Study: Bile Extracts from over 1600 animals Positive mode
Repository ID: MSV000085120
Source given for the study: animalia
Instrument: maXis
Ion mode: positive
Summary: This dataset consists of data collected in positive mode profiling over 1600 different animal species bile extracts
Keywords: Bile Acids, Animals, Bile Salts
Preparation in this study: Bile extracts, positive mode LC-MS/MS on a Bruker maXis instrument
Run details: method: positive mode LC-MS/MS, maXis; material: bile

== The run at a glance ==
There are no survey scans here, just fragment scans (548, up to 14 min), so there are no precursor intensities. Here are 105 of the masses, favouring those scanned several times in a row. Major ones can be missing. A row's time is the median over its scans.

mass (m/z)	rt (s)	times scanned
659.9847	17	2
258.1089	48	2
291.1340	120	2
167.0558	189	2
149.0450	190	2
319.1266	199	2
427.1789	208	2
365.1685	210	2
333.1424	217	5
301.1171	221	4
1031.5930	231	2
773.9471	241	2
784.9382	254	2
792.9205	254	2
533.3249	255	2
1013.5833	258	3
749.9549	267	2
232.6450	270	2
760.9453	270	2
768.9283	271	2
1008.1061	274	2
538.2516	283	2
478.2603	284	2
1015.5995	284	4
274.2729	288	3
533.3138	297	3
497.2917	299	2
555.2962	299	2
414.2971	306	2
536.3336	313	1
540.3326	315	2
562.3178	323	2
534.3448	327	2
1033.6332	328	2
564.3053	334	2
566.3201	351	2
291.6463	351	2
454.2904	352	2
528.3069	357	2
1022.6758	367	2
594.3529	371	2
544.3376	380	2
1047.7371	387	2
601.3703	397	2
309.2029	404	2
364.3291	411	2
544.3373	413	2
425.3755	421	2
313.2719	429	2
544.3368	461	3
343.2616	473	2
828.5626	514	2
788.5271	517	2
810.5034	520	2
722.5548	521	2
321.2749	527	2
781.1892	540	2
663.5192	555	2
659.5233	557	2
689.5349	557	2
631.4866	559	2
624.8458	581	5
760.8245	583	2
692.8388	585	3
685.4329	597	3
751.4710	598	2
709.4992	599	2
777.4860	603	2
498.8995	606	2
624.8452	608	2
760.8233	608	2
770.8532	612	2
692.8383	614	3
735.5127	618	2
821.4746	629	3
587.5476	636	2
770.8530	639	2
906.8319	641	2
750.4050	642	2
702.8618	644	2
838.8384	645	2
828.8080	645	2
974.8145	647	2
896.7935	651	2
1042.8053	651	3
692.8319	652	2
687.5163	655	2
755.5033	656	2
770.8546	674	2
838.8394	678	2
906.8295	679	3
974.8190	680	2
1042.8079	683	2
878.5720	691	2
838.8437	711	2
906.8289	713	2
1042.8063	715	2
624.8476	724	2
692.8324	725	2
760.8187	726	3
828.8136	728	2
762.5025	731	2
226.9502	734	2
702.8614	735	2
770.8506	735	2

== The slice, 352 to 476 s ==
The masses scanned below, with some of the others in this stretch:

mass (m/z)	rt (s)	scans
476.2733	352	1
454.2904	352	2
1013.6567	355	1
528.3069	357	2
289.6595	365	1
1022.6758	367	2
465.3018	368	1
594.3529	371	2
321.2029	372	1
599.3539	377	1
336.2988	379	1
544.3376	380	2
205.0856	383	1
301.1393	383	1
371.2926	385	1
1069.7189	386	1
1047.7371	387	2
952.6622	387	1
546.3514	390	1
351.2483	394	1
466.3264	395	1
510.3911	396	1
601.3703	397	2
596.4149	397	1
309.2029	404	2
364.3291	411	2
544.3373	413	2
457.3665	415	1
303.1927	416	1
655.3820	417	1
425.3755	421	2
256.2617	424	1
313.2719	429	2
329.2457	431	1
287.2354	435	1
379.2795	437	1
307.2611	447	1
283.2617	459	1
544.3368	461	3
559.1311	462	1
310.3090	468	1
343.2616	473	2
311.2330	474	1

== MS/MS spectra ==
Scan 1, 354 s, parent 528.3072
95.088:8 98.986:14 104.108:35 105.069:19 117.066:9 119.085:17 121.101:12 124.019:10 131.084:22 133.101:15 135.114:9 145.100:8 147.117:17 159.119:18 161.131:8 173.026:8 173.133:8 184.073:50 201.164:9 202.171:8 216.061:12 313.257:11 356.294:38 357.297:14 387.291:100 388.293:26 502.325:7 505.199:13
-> Best ion formula, uncertain: C27H47NO7P+. (p = 0.76). Likely class: Glycerophospholipids.
Assigned peaks:
- 98.986 = H4O4P+
- 104.108 = C5H14NO+
- 105.069 = C8H9+
- 119.085 = C9H11+
- 121.101 = C9H13+
- 131.084 = C10H11+
- 133.101 = C10H13+
- 145.100 = C11H13+
- 147.117 = C11H15+
- 161.131 = C12H17+
- 173.133 = C13H17+
- 184.073 = C5H15NO4P+
- 201.164 = C15H21+
- 356.294 = C24H38NO+
- 387.291 = C25H39O3+

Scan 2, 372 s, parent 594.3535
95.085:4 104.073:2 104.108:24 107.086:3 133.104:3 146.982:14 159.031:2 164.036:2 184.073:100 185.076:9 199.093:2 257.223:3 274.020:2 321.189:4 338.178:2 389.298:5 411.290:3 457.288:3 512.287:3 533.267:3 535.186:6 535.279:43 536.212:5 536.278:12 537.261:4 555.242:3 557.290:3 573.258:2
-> Ion formula C30H54NNaO7P+; adduct and structure open. (p = 0.98). Likely class: Glycerophospholipids.
Assigned peaks:
- 104.108 = C5H14NO+
- 146.982 = C2H5NaO4P+
- 535.279 = C27H45NaO7P+ loss of C3H9N
- 536.278 = C26H44NNaO7P+ loss of C4H10

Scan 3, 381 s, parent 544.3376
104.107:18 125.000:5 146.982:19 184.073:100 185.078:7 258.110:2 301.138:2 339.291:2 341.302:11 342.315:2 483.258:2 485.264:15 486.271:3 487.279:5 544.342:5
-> Probably LPC 20:4, C28H50NO7P, as [M+H]+. (p = 0.87).
Assigned peaks:
- 104.107 = C5H14NO+
- 125.000 = C2H6O4P+
- 184.073 = C5H15NO4P+
- 341.302 = C21H41O3+
- 485.264 = C25H42O7P+ loss of C3H9N
- 487.279 = C25H44O7P+ loss of C3H7N
- 544.342 = C28H51NO7P+ (precursor)

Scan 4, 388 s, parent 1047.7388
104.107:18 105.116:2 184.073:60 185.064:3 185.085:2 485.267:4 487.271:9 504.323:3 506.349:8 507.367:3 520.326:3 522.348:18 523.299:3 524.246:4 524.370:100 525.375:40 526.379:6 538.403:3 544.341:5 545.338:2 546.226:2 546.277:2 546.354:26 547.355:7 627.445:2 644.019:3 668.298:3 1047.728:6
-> Ion formula C52H109N2O14P2+; adduct and structure open. Some main peaks are unassigned, so the spectrum may be mixed.

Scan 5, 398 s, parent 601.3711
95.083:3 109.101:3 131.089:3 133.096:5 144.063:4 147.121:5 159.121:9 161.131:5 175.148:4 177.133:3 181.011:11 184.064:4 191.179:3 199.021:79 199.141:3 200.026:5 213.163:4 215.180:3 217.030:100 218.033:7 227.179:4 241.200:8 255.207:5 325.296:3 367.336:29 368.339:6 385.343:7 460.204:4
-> Ion C33H54NaO8+, likely [M+Na]+ of C33H54O8; structure open. (p = 0.90). Likely class: Steroids and steroid derivatives.
Assigned peaks:
- 181.011 = C6H6NaO5+
- 199.021 = C6H8NaO6+
- 385.343 = C25H46NaO+

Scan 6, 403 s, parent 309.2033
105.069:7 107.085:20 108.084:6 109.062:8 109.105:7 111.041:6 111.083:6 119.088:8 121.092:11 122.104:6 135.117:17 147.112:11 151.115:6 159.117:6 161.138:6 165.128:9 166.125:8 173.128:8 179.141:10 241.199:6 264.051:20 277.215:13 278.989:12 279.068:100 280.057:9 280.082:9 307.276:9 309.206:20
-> Best ion formula, uncertain: C16H30NaO4+. This scan alone may not settle the call. Some main peaks are unassigned, so the spectrum may be mixed.

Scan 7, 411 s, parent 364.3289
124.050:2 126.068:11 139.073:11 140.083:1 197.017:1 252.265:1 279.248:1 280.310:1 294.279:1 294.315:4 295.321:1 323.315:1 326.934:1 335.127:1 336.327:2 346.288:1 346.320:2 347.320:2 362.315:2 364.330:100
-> Losses from the precursor: H2O to 346.320. Tentative formulas, best first: C22H42N3O+, score 0.70. Top candidate: [M+H]+ of C22H41N3O. If C22H42N3O+: assigned product ions: 346.320 C22H40N3+, 294.315 C20H40N+, 294.279 C19H36NO+, 140.083 C6H10N3O+, 126.068 C5H8N3O+, 124.050 C5H6N3O+. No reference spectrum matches.

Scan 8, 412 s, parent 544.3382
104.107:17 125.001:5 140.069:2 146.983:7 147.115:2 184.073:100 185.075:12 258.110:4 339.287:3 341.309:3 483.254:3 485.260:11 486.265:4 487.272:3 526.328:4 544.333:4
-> Probably LPC 20:4, C28H50NO7P, as [M+H]+. (p = 0.87).
Assigned peaks:
- 104.107 = C5H14NO+
- 125.001 = C2H6O4P+
- 146.983 = C4H4O4P+
- 184.073 = C5H15NO4P+
- 258.110 = C8H21NO6P+
- 526.328 = C28H49NO6P+ loss of H2O

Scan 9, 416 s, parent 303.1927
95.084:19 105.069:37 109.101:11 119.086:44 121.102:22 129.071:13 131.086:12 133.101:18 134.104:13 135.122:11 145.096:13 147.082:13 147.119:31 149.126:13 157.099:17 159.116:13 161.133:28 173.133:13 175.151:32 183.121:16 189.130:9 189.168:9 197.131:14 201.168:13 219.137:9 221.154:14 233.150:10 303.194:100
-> Small ions: 173.133 C13H17+, 161.133 C12H17+, 121.102 C9H13+, 119.086 C9H11+. Formula: undetermined. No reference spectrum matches.

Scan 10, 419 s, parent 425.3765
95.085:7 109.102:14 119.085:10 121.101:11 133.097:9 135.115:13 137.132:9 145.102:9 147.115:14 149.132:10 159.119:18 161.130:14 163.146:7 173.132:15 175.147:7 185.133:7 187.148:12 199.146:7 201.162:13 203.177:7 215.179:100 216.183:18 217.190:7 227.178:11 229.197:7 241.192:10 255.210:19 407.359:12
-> Ion formula C30H49O+; adduct and structure open. (p = 1.00).
Assigned peaks:
- 95.085 = C7H11+
- 109.102 = C8H13+
- 119.085 = C9H11+
- 121.101 = C9H13+
- 137.132 = C10H17+
- 145.102 = C11H13+
- 149.132 = C11H17+
- 173.132 = C13H17+
- 175.147 = C13H19+
- 185.133 = C14H17+
- 187.148 = C14H19+
- 201.162 = C15H21+
- 215.179 = C16H23+
- 227.178 = C17H23+
- 229.197 = C17H25+
- 255.210 = C19H27+

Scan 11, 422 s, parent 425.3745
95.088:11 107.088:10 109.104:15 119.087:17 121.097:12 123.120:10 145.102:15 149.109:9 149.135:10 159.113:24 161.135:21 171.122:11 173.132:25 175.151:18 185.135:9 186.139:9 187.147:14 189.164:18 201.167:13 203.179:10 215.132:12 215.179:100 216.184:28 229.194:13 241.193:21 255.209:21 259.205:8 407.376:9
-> Ion formula C30H49O+; adduct and structure open. This scan alone may not settle the call. (p = 0.98).
Assigned peaks:
- 119.087 = C9H11+
- 145.102 = C11H13+
- 173.132 = C13H17+
- 187.147 = C14H19+
- 189.164 = C14H21+
- 203.179 = C15H23+
- 215.179 = C16H23+
- 229.194 = C17H25+
- 241.193 = C18H25+
- 255.209 = C19H27+
- 259.205 = C18H27O+

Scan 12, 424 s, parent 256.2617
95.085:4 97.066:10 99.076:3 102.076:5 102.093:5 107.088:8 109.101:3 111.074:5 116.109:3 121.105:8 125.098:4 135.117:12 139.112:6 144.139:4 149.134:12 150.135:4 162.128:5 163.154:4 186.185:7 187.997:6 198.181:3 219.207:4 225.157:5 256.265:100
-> Ion formula C16H34NO+; adduct and structure open. This scan alone may not settle the call.

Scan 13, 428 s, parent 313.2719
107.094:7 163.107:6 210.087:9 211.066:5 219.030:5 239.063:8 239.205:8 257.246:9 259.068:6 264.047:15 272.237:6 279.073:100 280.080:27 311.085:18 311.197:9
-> Ion formula C19H37O3+; adduct and structure open. This scan alone may not settle the call. Some main peaks are unassigned, so the spectrum may be mixed.

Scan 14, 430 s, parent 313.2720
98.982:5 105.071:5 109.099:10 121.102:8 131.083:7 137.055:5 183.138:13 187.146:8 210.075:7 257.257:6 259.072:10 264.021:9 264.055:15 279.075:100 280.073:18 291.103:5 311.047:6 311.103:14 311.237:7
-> Ion formula C19H37O3+; adduct and structure open. This scan alone may not settle the call. Some main peaks are unassigned, so the spectrum may be mixed.

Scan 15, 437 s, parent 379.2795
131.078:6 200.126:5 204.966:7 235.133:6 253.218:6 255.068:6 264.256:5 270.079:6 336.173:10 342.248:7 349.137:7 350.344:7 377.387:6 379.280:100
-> Ion formula C21H40NaO4+; adduct and structure open. This ion alone may not settle the call.

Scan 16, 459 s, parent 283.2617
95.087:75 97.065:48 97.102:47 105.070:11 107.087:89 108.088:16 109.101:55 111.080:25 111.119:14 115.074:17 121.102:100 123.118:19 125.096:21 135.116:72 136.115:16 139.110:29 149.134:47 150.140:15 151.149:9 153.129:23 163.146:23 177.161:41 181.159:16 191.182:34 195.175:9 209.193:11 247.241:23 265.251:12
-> Ion C18H35O2+, likely [M+H]+ of C18H34O2; structure open. (p = 0.85).
Assigned peaks:
- 95.087 = C7H11+
- 97.065 = C6H9O+
- 97.102 = C7H13+
- 105.070 = C8H9+
- 107.087 = C8H11+
- 109.101 = C8H13+
- 111.080 = C7H11O+
- 121.102 = C9H13+
- 123.118 = C9H15+
- 125.096 = C8H13O+
- 135.116 = C10H15+
- 139.110 = C9H15O+
- 149.134 = C11H17+
- 151.149 = C11H19+
- 153.129 = C10H17O+
- 181.159 = C12H21O+
- 195.175 = C13H23O+ loss of C5H12O
- 247.241 = C18H31+ loss of 2 H2O
- 265.251 = C18H33O+ loss of H2O

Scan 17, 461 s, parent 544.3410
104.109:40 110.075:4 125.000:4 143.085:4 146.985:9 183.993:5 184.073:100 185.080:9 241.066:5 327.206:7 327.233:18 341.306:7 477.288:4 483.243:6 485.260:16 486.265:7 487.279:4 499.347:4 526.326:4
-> Probably LPC 20:4, C28H50NO7P, as [M+H]+. (p = 0.86).
Assigned peaks:
- 104.109 = C5H14NO+
- 125.000 = C2H6O4P+
- 143.085 = C11H11+
- 146.985 = C4H4O4P+
- 184.073 = C5H15NO4P+
- 185.080 = C9H13O4+
- 327.206 = C18H32O3P+
- 341.306 = C21H41O3+
- 487.279 = C25H44O7P+ loss of C3H7N
- 526.326 = C28H49NO6P+ loss of H2O

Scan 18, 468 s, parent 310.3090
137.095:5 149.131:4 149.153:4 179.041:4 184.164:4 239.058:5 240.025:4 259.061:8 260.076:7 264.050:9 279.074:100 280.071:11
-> Best ion formula, uncertain: C20H40NO+. This scan alone may not settle the call. Some main peaks are unassigned, so the spectrum may be mixed.

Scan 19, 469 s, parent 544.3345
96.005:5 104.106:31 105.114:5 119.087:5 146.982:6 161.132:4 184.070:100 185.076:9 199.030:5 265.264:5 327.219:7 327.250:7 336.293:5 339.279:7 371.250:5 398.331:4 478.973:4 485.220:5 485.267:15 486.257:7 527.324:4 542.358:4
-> Ion C28H51NO7P+, likely [M+H]+ of C28H50NO7P; structure open.

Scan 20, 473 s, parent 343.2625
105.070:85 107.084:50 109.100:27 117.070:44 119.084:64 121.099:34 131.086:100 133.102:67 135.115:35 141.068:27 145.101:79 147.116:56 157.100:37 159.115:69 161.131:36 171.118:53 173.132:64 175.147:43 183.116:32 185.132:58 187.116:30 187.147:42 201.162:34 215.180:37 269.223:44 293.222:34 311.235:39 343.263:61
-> A weak lead: FA 22:6 methyl ester, C23H34O2, [M+H]+. (p = 0.67).
Assigned peaks:
- 105.070 = C8H9+
- 109.100 = C8H13+
- 117.070 = C9H9+
- 119.084 = C9H11+
- 131.086 = C10H11+
- 133.102 = C10H13+
- 145.101 = C11H13+
- 147.116 = C11H15+
- 157.100 = C12H13+
- 161.131 = C12H17+
- 171.118 = C13H15+
- 173.132 = C13H17+
- 175.147 = C13H19+
- 183.116 = C14H15+
- 185.132 = C14H17+
- 187.147 = C14H19+
- 215.180 = C16H23+
- 311.235 = C22H31O+ loss of CH4O
- 343.263 = C23H35O2+ (precursor)

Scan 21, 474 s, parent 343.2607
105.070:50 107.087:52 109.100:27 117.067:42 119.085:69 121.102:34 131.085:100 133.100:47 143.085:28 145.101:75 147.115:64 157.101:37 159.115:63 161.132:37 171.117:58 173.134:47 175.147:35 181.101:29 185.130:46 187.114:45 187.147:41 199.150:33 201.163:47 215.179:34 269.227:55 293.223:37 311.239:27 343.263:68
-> A weak lead: FA 22:6 methyl ester, C23H34O2, [M+H]+. (p = 0.68).
Assigned peaks:
- 105.070 = C8H9+
- 107.087 = C8H11+
- 119.085 = C9H11+
- 121.102 = C9H13+
- 131.085 = C10H11+
- 133.100 = C10H13+
- 143.085 = C11H11+
- 145.101 = C11H13+
- 157.101 = C12H13+
- 161.132 = C12H17+
- 171.117 = C13H15+
- 173.134 = C13H17+
- 175.147 = C13H19+
- 181.101 = C14H13+
- 187.147 = C14H19+
- 199.150 = C15H19+
- 201.163 = C15H21+
- 215.179 = C16H23+
- 269.227 = C20H29+ loss of C3H6O2
- 311.239 = C22H31O+ loss of CH4O
- 343.263 = C23H35O2+ (precursor)

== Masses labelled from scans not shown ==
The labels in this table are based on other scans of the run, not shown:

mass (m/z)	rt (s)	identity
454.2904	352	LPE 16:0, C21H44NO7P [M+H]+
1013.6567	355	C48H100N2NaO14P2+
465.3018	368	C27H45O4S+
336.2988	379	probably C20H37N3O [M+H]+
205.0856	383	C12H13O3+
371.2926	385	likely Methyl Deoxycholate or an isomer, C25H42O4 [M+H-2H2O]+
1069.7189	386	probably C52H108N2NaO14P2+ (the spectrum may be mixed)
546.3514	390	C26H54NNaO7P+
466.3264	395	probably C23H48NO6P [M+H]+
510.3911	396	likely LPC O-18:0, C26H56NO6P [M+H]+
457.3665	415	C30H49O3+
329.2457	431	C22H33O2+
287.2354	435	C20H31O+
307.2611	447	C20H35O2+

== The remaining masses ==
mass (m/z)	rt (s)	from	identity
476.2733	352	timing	probably [M+Na]+ of the molecule that gives 454.2904 (LPE 16:0)
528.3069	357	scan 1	tentatively C27H47NO7P+
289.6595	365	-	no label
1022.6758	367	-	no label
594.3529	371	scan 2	C30H54NNaO7P+
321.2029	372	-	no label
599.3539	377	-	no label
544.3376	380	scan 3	likely LPC 20:4, C28H50NO7P [M+H]+
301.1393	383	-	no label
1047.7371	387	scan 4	probably C52H109N2O14P2+ (the spectrum may be mixed)
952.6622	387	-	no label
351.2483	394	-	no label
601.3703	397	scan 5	probably C33H54O8 [M+Na]+
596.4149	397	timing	probably [M+NH4]+ of the molecule that gives 601.3703 (C33H54O8)
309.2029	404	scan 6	tentatively C16H30NaO4+ (the spectrum may be mixed)
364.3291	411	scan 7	no label
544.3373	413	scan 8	likely LPC 20:4, C28H50NO7P [M+H]+
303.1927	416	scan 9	no label
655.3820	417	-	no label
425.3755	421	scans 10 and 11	C30H49O+
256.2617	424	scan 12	probably C16H34NO+
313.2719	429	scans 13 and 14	probably C19H37O3+ (the spectrum may be mixed)
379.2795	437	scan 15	probably C21H40NaO4+
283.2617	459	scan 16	probably C18H34O2 [M+H]+
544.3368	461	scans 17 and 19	likely LPC 20:4, C28H50NO7P [M+H]+
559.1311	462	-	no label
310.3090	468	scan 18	tentatively C20H40NO+ (the spectrum may be mixed)
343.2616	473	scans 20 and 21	tentatively FA 22:6 methyl ester, C23H34O2 [M+H]+
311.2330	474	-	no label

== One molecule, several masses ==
- At 352 s, 2 masses probably come from one molecule, LPE 16:0 (C21H44NO7P): 454.2904 [M+H]+ and 476.2733 [M+Na]+.
- At 397 s, 2 masses probably come from one molecule, C33H54O8: 601.3703 [M+Na]+ and 596.4149 [M+NH4]+.